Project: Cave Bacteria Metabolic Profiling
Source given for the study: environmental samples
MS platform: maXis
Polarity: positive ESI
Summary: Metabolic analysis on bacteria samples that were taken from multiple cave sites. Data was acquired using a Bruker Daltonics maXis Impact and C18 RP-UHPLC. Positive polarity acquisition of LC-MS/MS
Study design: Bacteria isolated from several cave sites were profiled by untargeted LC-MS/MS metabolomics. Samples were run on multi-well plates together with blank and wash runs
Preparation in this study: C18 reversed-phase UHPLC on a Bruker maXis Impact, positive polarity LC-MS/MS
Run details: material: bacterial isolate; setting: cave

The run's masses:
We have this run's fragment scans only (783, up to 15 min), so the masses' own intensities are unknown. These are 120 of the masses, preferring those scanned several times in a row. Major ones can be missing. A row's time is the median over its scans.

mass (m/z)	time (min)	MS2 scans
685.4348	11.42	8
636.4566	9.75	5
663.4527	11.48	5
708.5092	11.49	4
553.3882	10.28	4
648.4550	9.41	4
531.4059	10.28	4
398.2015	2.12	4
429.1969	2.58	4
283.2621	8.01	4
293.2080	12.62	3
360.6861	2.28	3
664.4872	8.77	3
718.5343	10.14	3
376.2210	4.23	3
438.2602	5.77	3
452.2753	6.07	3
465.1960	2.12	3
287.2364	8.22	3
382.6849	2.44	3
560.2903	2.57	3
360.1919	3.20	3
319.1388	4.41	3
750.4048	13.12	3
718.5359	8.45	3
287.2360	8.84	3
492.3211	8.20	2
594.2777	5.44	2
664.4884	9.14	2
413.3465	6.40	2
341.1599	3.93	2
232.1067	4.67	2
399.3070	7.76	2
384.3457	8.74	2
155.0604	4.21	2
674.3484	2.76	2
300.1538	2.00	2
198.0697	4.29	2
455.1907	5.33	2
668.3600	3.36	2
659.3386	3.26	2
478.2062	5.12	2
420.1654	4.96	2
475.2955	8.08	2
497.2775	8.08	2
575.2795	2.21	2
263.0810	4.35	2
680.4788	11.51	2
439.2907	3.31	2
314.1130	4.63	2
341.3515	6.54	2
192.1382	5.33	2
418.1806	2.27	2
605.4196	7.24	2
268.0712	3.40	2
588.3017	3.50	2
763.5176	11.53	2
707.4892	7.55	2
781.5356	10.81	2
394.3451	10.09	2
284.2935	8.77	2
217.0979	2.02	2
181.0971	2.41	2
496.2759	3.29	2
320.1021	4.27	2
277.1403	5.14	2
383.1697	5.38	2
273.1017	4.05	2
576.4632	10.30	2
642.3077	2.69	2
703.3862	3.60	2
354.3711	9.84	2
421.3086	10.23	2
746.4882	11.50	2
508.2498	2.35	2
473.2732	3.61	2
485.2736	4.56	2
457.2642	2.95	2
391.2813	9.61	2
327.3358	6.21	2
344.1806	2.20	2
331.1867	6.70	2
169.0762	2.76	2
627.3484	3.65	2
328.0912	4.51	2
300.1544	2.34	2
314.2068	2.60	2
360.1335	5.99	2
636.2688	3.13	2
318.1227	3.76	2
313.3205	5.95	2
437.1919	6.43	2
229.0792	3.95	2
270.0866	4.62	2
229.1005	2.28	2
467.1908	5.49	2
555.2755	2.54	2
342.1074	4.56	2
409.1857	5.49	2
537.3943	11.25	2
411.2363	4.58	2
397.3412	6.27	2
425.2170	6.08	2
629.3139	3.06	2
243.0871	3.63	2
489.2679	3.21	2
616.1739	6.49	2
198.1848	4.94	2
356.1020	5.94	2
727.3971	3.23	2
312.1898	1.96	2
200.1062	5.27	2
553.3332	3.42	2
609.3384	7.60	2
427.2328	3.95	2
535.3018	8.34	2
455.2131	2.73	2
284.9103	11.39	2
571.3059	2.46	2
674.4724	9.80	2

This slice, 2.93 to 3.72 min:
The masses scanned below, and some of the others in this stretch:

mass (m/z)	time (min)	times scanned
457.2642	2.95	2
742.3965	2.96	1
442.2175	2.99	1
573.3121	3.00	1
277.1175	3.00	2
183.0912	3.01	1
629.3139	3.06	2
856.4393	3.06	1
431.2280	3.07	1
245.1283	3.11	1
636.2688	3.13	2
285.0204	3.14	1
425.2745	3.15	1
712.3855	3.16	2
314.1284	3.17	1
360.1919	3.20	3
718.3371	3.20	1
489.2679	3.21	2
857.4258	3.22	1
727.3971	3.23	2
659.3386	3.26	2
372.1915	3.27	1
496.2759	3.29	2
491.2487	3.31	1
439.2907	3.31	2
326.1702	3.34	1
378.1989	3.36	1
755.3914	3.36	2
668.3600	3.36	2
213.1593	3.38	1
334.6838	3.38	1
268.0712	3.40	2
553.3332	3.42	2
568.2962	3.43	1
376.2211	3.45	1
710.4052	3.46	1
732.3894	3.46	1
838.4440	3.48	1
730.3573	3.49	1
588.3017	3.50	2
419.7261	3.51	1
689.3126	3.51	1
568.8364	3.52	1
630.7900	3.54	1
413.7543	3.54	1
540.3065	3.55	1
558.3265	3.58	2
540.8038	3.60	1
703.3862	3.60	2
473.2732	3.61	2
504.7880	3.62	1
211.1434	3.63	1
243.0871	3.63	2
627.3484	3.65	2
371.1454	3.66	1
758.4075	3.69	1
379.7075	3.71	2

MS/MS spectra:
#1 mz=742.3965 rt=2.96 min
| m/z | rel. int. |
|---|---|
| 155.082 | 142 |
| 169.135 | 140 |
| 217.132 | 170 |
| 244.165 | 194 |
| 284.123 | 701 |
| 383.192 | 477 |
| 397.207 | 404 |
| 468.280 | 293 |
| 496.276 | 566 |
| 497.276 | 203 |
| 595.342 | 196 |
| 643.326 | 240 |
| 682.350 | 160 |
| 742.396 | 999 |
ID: [M+H]+ of C33H55N7O12; a weak lead is CCC(C)C(NC(=O)C(CCC(=O)O)NC(=O)CNC(=O)C1CCCN1C(=O)C(N)C(C)C)C(=O)NC(C(=O)NC(CCC(=O)O)C(=O)O)C(C)C or something close to it.
Fragment ions:
  m/z 742.396 C33H56N7O12+ (precursor)
  m/z 244.165 C11H22N3O3+
  m/z 169.135 C9H17N2O+
  m/z 155.082 C7H11N2O2+

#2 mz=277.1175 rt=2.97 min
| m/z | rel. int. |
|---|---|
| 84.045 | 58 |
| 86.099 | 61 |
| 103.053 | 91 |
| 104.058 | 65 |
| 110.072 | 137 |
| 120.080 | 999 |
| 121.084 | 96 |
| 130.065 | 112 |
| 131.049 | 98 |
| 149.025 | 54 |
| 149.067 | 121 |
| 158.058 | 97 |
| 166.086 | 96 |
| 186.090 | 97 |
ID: Ion formula probably C14H17N2O4+. Class: Carboxylic acids and derivatives.
Fragment ions:
  m/z 186.090 C12H12NO+ (loss of C2H5NO3)
  m/z 166.086 C9H12NO2+
  m/z 149.025 C8H5O3+
  m/z 131.049 C9H7O+
  m/z 130.065 C9H8N+
  m/z 120.080 C8H10N+
  m/z 103.053 C8H7+
  m/z 84.045 C4H6NO+
Candidates for C14H18N2O5 [M+H-H2O]+, with the chance of each:
  Glutamylphenylalanine, NC(CCC(=O)NC(Cc1ccccc1)C(=O)O)C(=O)O, p=25%
  other, p=75%

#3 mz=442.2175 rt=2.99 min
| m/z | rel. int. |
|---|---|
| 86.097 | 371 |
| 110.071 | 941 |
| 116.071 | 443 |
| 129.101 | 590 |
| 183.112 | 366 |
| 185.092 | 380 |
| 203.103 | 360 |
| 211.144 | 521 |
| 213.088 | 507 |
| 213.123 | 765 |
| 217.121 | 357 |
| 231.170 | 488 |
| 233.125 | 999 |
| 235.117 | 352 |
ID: Fragments with one fitting formula: 116.071 C5H10NO2+, 86.097 C5H12N+. Often a marker: 86.097 (leucine or isoleucine immonium); isomers are possible. Candidate ion formulas, none certain: C20H32N3O8+, score 0.08. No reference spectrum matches.

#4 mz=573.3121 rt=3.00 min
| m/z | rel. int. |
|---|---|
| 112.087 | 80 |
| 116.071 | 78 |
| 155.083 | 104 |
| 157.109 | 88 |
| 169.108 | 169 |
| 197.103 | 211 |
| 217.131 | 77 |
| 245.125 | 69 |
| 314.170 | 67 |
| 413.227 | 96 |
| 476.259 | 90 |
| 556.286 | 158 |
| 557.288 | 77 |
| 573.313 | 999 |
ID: [M+H]+ of C27H40N8O6; a weak lead is NC(N)=NCCCC(N)C(=O)NCC(=O)N1CCCC1C(=O)NC(Cc1ccccc1)C(=O)N1CCCC1C(=O)O or something close to it. Class: Polypeptides.
Fragment ions:
  m/z 573.313 C27H41N8O6+ (precursor)
  m/z 556.286 C27H38N7O6+ (loss of NH3)
  m/z 476.259 C22H34N7O5+ (loss of C5H7NO)
  m/z 217.131 C8H17N4O3+
  m/z 169.108 C7H13N4O+
  m/z 157.109 C6H13N4O+
  m/z 155.083 C7H11N2O2+
  m/z 116.071 C5H10NO2+
  m/z 112.087 C5H10N3+

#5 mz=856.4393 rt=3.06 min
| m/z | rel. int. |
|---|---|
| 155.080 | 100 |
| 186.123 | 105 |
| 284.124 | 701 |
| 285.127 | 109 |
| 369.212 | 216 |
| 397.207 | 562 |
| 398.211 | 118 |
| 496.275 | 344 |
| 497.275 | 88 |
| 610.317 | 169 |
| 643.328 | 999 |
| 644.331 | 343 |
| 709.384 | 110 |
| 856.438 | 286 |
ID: C37H62N9O14+; most likely C37H61N9O14 as [M+H]+. No structure assigned. Class: Carboxylic acids and derivatives.
Candidates for C37H61N9O14 [M+H]+, with the chance of each:
  CCC(C)C(NC(=O)C(CCC(=O)O)NC(=O)CNC(=O)C1CCCN1C(=O)C(NC(=O)C(N)CC(N)=O)C(C)C)C(=O)NC(C(=O)NC(CCC(=O)O)C(=O)O)C(C)C (in silico), p=7%
  CC(C)CC(NC(=O)C(CCC(=O)O)NC(=O)CNC(=O)C1CCCN1C(=O)C(NC(=O)C(N)CC(N)=O)C(C)C)C(=O)NC(C(=O)NC(CCC(=O)O)C(=O)O)C(C)C (in silico), p=4%
  other, p=89%

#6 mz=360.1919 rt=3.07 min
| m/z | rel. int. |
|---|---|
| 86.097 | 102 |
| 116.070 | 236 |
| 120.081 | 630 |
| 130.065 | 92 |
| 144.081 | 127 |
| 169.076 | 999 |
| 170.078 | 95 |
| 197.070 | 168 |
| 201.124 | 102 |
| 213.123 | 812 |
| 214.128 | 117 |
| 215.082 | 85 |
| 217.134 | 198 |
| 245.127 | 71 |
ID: C19H26N3O4+; most likely C19H25N3O4 as [M+H]+. No structure assigned.
Fragment ions:
  m/z 245.127 C14H17N2O2+
  m/z 217.134 C13H17N2O+
  m/z 215.082 C12H11N2O2+
  m/z 213.123 C10H17N2O3+
  m/z 201.124 C9H17N2O3+
  m/z 197.070 C12H9N2O+
  m/z 169.076 C11H9N2+
  m/z 144.081 C10H10N+
  m/z 130.065 C9H8N+
  m/z 120.081 C8H10N+
  m/z 116.070 C5H10NO2+
  m/z 86.097 C5H12N+
Candidates for C19H25N3O4 [M+H]+, with the chance of each:
  Phe-Pro-Pro, NC(Cc1ccccc1)C(=O)N1CCCC1C(=O)N1CCCC1C(=O)O, p=44%
  Pro-Phe-Pro, O=C(NC(Cc1ccccc1)C(=O)N1CCCC1C(=O)O)C1CCCN1, p=10%
  other, p=46%

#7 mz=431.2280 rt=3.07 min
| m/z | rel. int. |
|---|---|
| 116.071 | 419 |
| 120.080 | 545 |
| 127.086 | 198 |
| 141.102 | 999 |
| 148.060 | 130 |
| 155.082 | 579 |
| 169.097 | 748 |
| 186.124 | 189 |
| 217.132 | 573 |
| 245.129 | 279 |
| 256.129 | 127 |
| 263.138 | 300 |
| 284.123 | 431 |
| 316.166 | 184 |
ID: C22H31N4O5+; most likely C22H30N4O5 as [M+H]+. No structure assigned. Class: Polypeptides.
Fragment ions:
  m/z 316.166 C17H22N3O3+
  m/z 284.123 C12H18N3O5+
  m/z 256.129 C11H18N3O4+
  m/z 245.129 C14H17N2O2+
  m/z 217.132 C13H17N2O+
  m/z 186.124 C8H16N3O2+
  m/z 169.097 C8H13N2O2+
  m/z 155.082 C7H11N2O2+
  m/z 148.060 C5H10NO4+
  m/z 141.102 C7H13N2O+
  m/z 127.086 C6H11N2O+
  m/z 120.080 C8H10N+
  m/z 116.071 C5H10NO2+
Candidates for C22H30N4O5 [M+H]+, with the chance of each:
  CC(N)C(=O)N1CCCC1C(=O)NC(Cc1ccccc1)C(=O)N1CCCC1C(=O)O (in silico), p=12%
  other, p=88%

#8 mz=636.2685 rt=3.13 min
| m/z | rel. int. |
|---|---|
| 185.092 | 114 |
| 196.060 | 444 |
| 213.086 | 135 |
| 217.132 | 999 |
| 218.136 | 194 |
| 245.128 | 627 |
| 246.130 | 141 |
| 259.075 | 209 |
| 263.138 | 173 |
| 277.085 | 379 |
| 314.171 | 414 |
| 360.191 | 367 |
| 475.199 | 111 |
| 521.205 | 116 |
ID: C29H42N5O9S+; most likely C29H41N5O9S as [M+H]+. No structure assigned. Class: Polypeptides.
Fragment ions:
  m/z 213.086 C9H13N2O4+
  m/z 185.092 C8H13N2O3+
Candidates for C29H41N5O9S [M+H]+, with the chance of each:
  CS(=O)CCC(NC(=O)C(N)CCC(=O)O)C(=O)N1CCCC1C(=O)NC(Cc1ccccc1)C(=O)N1CCCC1C(=O)O (in silico), p=14%
  other, p=86%

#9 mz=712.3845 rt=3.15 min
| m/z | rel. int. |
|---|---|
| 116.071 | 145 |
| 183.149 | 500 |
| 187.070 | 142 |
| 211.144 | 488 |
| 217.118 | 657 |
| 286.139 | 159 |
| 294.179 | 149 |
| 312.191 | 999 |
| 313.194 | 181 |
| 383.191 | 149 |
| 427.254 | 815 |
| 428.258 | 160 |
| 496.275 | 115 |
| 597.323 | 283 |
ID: Ion formula probably C32H54N7O11+.
Fragment ions:
  m/z 211.144 C11H19N2O2+
  m/z 183.149 C10H19N2O+
  m/z 116.071 C5H10NO2+

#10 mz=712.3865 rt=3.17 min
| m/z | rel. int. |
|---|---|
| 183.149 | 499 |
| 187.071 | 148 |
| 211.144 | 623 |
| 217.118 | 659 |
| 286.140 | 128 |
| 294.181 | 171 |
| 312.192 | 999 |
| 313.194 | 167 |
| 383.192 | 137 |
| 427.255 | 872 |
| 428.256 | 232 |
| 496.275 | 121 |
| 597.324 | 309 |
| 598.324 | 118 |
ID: Ion formula probably C32H54N7O11+.
Fragment ions:
  m/z 211.144 C11H19N2O2+
  m/z 183.149 C10H19N2O+

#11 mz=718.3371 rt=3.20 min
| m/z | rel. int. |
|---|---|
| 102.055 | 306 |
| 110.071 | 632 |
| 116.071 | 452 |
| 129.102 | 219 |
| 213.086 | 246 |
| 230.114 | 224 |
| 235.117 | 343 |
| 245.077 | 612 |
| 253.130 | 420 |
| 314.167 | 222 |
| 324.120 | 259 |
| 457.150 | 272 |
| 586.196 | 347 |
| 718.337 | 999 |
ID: Fragments with one fitting formula: 116.071 C5H10NO2+, 102.055 C4H8NO2+. No formula scored well. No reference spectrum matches.

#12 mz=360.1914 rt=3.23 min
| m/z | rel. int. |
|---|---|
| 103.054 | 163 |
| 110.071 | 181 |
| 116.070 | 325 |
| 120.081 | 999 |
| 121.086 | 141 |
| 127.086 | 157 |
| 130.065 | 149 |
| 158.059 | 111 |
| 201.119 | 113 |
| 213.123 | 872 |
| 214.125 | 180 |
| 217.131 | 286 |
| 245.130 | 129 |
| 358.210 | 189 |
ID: Ion formula probably C19H26N3O4+.
Fragment ions:
  m/z 245.130 C14H17N2O2+
  m/z 213.123 C10H17N2O3+
  m/z 158.059 C10H8NO+
  m/z 130.065 C9H8N+
  m/z 127.086 C6H11N2O+
  m/z 120.081 C8H10N+
  m/z 116.070 C5H10NO2+
  m/z 110.071 C5H8N3+
  m/z 103.054 C8H7+
Candidates for C19H25N3O4 [M+H]+, with the chance of each:
  Phe-Pro-Pro, NC(Cc1ccccc1)C(=O)N1CCCC1C(=O)N1CCCC1C(=O)O, p=38%
  Pro-Phe-Pro, O=C(NC(Cc1ccccc1)C(=O)N1CCCC1C(=O)O)C1CCCN1, p=3%
  other, p=59%

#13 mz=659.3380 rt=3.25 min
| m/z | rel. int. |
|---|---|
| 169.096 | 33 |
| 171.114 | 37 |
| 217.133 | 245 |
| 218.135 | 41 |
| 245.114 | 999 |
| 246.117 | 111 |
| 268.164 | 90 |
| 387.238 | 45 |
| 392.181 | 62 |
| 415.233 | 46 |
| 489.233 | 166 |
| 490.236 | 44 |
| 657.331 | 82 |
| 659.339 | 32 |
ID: [M+H]+ of C32H46N6O9; probably CC(NC(=O)C(N)C(C)C)C(=O)N1CCCC1C(=O)NC(Cc1ccccc1)C(=O)N1CCCC1C(=O)NC(CCC(=O)O)C(=O)O or a near isomer. Class: Carboxylic acids and derivatives.
Fragment ions:
  m/z 659.339 C32H47N6O9+ (precursor)
  m/z 217.133 C13H17N2O+

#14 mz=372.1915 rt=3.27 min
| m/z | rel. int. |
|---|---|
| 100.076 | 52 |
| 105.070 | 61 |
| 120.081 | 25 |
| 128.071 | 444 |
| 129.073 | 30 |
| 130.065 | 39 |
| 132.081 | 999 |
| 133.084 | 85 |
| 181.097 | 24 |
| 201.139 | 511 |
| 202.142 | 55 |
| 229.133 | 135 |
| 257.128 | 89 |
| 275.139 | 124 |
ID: Ion formula probably C20H26N3O4+.
Fragment ions:
  m/z 275.139 C15H19N2O3+ (loss of C5H7NO)
  m/z 257.128 C15H17N2O2+
  m/z 229.133 C14H17N2O+
  m/z 201.139 C13H17N2+
  m/z 132.081 C9H10N+
  m/z 128.071 C6H10NO2+
  m/z 105.070 C8H9+
  m/z 100.076 C5H10NO+

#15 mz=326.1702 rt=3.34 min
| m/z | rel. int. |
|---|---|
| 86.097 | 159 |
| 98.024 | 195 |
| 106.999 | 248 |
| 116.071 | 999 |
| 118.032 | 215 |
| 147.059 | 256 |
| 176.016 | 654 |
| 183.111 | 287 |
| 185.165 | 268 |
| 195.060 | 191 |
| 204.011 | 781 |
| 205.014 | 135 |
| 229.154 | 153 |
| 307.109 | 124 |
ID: Fragments with one fitting formula: 116.071 C5H10NO2+, 98.024 C4H4NO2+, 86.097 C5H12N+. Often a marker: 86.097 (leucine or isoleucine immonium); isomers are possible. No formula scored well. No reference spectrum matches.

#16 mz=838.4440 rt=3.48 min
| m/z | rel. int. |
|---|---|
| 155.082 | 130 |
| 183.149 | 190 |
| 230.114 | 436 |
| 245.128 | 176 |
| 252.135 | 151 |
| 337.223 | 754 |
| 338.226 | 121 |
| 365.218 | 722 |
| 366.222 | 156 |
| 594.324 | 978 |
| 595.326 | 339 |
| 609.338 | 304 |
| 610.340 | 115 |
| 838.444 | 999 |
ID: [M+H]+ of C41H59N9O10; a weak lead is CCC(C)C(NC(=O)C1CCCN1C(=O)CNC(=O)C1CCCN1C(=O)C(Cc1ccccc1)NC(=O)C1CCCN1)C(=O)N1CCCC1C(=O)NC(CC(N)=O)C(=O)O or something close to it. Class: Peptidomimetics.
Fragment ions:
  m/z 838.444 C41H60N9O10+ (precursor)
  m/z 183.149 C10H19N2O+
  m/z 155.082 C7H11N2O2+

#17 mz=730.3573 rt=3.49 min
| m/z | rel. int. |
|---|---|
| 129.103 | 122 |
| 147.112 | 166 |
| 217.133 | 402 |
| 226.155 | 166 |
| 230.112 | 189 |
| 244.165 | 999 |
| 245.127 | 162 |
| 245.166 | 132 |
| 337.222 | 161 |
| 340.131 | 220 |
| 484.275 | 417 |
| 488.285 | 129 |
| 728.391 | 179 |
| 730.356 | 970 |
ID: C35H52N7O8S+; most likely C35H51N7O8S as [M+H]+. No structure assigned. Class: Carboxylic acids and derivatives. A better scan would help confirm this.
Fragment ions:
  m/z 730.356 C35H52N7O8S+ (precursor)
  m/z 244.165 C11H22N3O3+
  m/z 226.155 C11H20N3O2+
  m/z 217.133 C13H17N2O+
  m/z 147.112 C6H15N2O2+
  m/z 129.103 C6H13N2O+

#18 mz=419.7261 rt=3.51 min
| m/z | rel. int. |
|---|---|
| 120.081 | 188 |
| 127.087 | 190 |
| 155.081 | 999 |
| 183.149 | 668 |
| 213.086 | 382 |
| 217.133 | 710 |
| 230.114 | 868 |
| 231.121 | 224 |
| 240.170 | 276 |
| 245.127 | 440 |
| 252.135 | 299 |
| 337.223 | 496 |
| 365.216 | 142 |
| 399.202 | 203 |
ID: No formula scored well. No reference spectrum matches.

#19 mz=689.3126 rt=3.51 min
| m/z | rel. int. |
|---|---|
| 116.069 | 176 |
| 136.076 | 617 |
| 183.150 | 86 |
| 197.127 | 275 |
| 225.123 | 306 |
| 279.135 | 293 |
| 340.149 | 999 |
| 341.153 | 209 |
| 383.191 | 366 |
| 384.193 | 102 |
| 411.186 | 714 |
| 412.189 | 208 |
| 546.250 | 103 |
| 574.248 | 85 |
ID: C32H45N6O11+; most likely C32H44N6O11 as [M+H]+. No structure assigned. Class: Polypeptides.
Fragment ions:
  m/z 574.248 C27H36N5O9+
  m/z 225.123 C11H17N2O3+
  m/z 183.150 C10H19N2O+
  m/z 136.076 C8H10NO+

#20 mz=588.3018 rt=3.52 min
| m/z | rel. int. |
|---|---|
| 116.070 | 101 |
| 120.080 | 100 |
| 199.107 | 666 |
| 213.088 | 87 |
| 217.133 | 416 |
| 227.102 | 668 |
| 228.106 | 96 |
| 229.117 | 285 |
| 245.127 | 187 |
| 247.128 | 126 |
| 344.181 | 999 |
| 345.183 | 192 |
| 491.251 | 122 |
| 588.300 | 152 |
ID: C29H42N5O8+; most likely C29H41N5O8 as [M+H]+. No structure assigned. Class: Polypeptides.
Fragment ions:
  m/z 588.300 C29H42N5O8+ (precursor)
  m/z 491.251 C24H35N4O7+ (loss of C5H7NO)
  m/z 247.128 C10H19N2O5+
  m/z 229.117 C10H17N2O4+
  m/z 227.102 C10H15N2O4+
  m/z 217.133 C13H17N2O+
  m/z 213.088 C9H13N2O4+
  m/z 199.107 C9H15N2O3+
  m/z 120.080 C8H10N+
  m/z 116.070 C5H10NO2+
Candidates for C29H41N5O8 [M+H]+, with the chance of each:
  CC(C)C(NC(=O)C(CCC(=O)O)NC(=O)C1CCCN1C(=O)C(Cc1ccccc1)NC(=O)C1CCCN1)C(=O)O (in silico), p=18%
  CC(C)C(NC(=O)C(CCC(=O)O)NC(=O)C1CCCN1C(=O)C1CCCN1C(=O)C(N)Cc1ccccc1)C(=O)O (in silico), p=3%
  other, p=79%

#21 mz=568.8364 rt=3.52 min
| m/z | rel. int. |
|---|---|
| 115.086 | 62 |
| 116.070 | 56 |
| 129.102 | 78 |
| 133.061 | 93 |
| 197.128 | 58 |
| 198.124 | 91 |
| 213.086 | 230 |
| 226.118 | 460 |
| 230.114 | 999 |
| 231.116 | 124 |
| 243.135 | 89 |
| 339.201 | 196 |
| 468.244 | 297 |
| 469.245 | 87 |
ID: Fragments with one fitting formula: 116.070 C5H10NO2+, 115.086 C5H11N2O+. No formula scored well. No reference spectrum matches.

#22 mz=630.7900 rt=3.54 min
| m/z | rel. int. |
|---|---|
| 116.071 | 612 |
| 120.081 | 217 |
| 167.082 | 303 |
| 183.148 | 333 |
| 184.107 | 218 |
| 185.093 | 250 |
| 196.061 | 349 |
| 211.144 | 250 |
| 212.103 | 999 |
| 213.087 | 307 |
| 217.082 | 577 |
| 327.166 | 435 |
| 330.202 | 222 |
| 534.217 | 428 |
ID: Fragments with one fitting formula: 116.071 C5H10NO2+. No formula scored well. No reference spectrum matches.

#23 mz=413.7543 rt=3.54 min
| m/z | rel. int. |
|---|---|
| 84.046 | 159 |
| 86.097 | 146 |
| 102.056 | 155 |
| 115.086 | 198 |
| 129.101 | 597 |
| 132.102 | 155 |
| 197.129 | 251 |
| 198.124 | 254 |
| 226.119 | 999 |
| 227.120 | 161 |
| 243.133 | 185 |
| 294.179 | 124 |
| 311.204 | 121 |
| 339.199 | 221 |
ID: Fragments with one fitting formula: 115.086 C5H11N2O+, 102.056 C4H8NO2+, 86.097 C5H12N+, 84.046 C4H6NO+. Often a marker: 84.046 (glutamate or glutamine fragment); isomers are possible. No formula scored well. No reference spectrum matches.

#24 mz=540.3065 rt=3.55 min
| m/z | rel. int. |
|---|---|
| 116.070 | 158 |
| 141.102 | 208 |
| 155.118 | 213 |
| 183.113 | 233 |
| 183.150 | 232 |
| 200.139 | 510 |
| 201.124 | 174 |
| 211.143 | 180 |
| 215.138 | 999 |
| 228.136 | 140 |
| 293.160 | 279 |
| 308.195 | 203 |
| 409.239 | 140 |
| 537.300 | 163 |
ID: Fragments with one fitting formula: 116.070 C5H10NO2+. No formula scored well. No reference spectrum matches.

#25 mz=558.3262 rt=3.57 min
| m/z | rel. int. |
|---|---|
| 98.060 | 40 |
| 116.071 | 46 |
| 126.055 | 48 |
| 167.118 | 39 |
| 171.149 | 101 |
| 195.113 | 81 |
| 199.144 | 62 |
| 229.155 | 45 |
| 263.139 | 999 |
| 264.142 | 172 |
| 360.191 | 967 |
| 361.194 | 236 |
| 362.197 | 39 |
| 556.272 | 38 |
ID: [M+H]+ of C29H43N5O6; probably CC(C)C(N)C(=O)NC(C(=O)N1CCCC1C(=O)N1CCCC1C(=O)NC(Cc1ccccc1)C(=O)O)C(C)C or a near isomer. Class: Polypeptides.
Fragment ions:
  m/z 263.139 C14H19N2O3+
  m/z 229.155 C11H21N2O3+
  m/z 199.144 C10H19N2O2+
  m/z 195.113 C10H15N2O2+
  m/z 171.149 C9H19N2O+
  m/z 126.055 C6H8NO2+
  m/z 116.071 C5H10NO2+
  m/z 98.060 C5H8NO+

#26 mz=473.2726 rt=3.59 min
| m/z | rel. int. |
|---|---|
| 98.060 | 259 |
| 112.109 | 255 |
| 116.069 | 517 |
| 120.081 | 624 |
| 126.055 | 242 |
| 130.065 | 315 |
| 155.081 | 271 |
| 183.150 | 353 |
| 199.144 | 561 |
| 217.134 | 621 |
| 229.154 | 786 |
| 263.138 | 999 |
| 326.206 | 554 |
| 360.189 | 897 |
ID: Fragments with one fitting formula: 116.069 C5H10NO2+. No formula scored well. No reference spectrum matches.

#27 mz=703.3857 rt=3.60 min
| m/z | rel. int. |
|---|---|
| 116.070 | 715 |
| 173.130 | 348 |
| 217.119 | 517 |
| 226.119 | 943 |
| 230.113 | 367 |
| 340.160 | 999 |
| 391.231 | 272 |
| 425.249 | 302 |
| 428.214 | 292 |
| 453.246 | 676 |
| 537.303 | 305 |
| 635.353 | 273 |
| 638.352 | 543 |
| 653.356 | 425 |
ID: Fragments with one fitting formula: 116.070 C5H10NO2+. No formula scored well. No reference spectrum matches.

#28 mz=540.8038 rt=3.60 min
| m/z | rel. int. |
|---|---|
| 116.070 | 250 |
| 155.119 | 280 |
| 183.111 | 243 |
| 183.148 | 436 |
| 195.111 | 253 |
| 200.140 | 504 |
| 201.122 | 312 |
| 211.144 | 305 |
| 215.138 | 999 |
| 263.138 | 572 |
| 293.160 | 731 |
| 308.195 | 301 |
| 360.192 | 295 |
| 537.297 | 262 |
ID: Fragments with one fitting formula: 116.070 C5H10NO2+. No formula scored well. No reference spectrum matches.

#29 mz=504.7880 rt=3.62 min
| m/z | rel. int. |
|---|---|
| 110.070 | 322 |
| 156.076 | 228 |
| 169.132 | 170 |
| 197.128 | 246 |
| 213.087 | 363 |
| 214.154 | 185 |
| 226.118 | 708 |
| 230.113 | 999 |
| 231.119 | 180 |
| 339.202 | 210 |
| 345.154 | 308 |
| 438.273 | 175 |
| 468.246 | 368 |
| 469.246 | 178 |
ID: No formula scored well. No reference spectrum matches.

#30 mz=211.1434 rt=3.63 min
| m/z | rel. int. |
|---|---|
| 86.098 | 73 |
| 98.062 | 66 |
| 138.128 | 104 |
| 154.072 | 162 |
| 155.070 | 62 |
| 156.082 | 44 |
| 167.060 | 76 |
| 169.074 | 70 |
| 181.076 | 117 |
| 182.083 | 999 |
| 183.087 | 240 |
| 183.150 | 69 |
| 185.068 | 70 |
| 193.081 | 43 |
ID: Ion formula C11H19N2O2+; adduct and structure open. A better scan would help confirm this. Some main peaks are unassigned, so the spectrum may be mixed.

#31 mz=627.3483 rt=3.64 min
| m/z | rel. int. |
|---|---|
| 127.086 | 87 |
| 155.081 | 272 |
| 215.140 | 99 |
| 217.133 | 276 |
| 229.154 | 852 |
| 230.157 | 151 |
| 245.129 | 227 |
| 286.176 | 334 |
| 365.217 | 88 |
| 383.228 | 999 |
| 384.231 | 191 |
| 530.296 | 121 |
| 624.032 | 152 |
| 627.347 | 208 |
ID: [M+H]+ of C32H46N6O7; a weak lead is Isoleucine, L-prolyl-phenylalanyl-prolylglycyl-prolyl-, CCC(C)C(NC(=O)C1CCCN1C(=O)CNC(=O)C1CCCN1C(=O)C(Cc1ccccc1)NC(=O)C1CCCN1)C(=O)O or something close to it. Class: Polypeptides.
Fragment ions:
  m/z 627.347 C32H47N6O7+ (precursor)
  m/z 530.296 C27H40N5O6+ (loss of C5H7NO)
  m/z 245.129 C14H17N2O2+
  m/z 229.154 C11H21N2O3+
  m/z 217.133 C13H17N2O+
  m/z 215.140 C10H19N2O3+
  m/z 155.081 C7H11N2O2+
  m/z 127.086 C6H11N2O+

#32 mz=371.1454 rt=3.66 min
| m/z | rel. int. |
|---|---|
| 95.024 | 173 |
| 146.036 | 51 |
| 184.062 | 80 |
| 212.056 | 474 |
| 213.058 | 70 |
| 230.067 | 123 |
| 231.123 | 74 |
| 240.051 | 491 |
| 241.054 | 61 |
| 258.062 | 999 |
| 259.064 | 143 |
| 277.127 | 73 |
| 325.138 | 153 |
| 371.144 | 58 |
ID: Precursor loses CH2O2 to 325.138. No formula scored well. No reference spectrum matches.

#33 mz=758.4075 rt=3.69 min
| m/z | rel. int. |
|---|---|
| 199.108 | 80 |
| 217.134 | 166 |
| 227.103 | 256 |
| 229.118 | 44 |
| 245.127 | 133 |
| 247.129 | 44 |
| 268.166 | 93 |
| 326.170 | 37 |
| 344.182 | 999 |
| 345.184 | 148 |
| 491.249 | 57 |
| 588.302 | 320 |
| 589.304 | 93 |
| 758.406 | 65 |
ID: C37H56N7O10+; most likely C37H55N7O10 as [M+H]+. No structure assigned. Class: Carboxylic acids and derivatives.
Fragment ions:
  m/z 758.406 C37H56N7O10+ (precursor)
  m/z 268.166 C13H22N3O3+
  m/z 217.134 C13H17N2O+
  m/z 199.108 C9H15N2O3+
Candidates for C37H55N7O10 [M+H]+, with the chance of each:
  CC(NC(=O)C(N)C(C)C)C(=O)N1CCCC1C(=O)NC(Cc1ccccc1)C(=O)N1CCCC1C(=O)NC(CCC(=O)O)C(=O)NC(C(=O)O)C(C)C (in silico), p=22%
  other, p=78%

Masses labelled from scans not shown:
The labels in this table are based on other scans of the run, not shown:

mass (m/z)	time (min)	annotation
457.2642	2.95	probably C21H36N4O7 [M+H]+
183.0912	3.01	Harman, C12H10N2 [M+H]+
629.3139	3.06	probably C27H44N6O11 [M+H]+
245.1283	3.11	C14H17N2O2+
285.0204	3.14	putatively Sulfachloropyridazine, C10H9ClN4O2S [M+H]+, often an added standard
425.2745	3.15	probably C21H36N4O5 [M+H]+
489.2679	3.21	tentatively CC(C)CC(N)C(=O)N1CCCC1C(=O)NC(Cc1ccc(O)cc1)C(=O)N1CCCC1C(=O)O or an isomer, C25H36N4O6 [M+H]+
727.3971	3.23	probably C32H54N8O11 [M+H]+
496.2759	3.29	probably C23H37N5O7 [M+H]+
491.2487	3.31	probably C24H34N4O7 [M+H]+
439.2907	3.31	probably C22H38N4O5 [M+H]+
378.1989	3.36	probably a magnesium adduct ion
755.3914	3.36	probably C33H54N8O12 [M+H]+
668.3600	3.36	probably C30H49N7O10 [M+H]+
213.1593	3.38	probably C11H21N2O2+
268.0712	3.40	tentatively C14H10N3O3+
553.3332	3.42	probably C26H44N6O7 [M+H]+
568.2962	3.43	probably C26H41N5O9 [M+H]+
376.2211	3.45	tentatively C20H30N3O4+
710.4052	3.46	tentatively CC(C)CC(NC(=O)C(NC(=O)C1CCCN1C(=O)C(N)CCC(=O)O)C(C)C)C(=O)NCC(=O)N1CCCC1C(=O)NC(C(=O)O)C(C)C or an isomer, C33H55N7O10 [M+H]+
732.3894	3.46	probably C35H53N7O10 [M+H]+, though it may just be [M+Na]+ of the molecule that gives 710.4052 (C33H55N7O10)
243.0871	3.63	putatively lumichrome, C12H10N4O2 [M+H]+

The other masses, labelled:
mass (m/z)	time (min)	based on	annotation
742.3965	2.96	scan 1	tentatively CCC(C)C(NC(=O)C(CCC(=O)O)NC(=O)CNC(=O)C1CCCN1C(=O)C(N)C(C)C)C(=O)NC(C(=O)NC(CCC(=O)O)C(=O)O)C(C)C or an isomer, C33H55N7O12 [M+H]+
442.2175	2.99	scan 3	unassigned
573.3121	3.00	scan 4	tentatively NC(N)=NCCCC(N)C(=O)NCC(=O)N1CCCC1C(=O)NC(Cc1ccccc1)C(=O)N1CCCC1C(=O)O or an isomer, C27H40N8O6 [M+H]+
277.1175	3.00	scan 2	tentatively C14H17N2O4+
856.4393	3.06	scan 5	probably C37H61N9O14 [M+H]+
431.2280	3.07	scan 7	probably C22H30N4O5 [M+H]+
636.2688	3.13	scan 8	probably C29H41N5O9S [M+H]+
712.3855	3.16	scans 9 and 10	tentatively C32H54N7O11+
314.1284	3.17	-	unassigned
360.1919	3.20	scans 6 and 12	probably C19H25N3O4 [M+H]+
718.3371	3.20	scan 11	unassigned
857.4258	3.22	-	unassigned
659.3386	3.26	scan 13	likely CC(NC(=O)C(N)C(C)C)C(=O)N1CCCC1C(=O)NC(Cc1ccccc1)C(=O)N1CCCC1C(=O)NC(CCC(=O)O)C(=O)O or an isomer, C32H46N6O9 [M+H]+
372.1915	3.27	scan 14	tentatively C20H26N3O4+
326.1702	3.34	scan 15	unassigned
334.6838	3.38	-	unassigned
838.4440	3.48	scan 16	tentatively CCC(C)C(NC(=O)C1CCCN1C(=O)CNC(=O)C1CCCN1C(=O)C(Cc1ccccc1)NC(=O)C1CCCN1)C(=O)N1CCCC1C(=O)NC(CC(N)=O)C(=O)O or an isomer, C41H59N9O10 [M+H]+
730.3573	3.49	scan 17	probably C35H51N7O8S [M+H]+
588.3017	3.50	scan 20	probably C29H41N5O8 [M+H]+
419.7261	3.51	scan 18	unassigned
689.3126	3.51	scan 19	probably C32H44N6O11 [M+H]+
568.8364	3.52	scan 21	unassigned
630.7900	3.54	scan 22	unassigned
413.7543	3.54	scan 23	unassigned
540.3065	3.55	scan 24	unassigned
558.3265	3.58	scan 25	likely CC(C)C(N)C(=O)NC(C(=O)N1CCCC1C(=O)N1CCCC1C(=O)NC(Cc1ccccc1)C(=O)O)C(C)C or an isomer, C29H43N5O6 [M+H]+
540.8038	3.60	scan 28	unassigned
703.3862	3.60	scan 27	unassigned
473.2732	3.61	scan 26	unassigned
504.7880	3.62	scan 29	unassigned
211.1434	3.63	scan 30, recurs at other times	probably C11H19N2O2+ (the spectrum may be mixed) (perhaps background, or a peak's tail)
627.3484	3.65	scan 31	tentatively Isoleucine, L-prolyl-phenylalanyl-prolylglycyl-prolyl- or an isomer, C32H46N6O7 [M+H]+
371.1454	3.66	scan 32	unassigned
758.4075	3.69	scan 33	probably C37H55N7O10 [M+H]+
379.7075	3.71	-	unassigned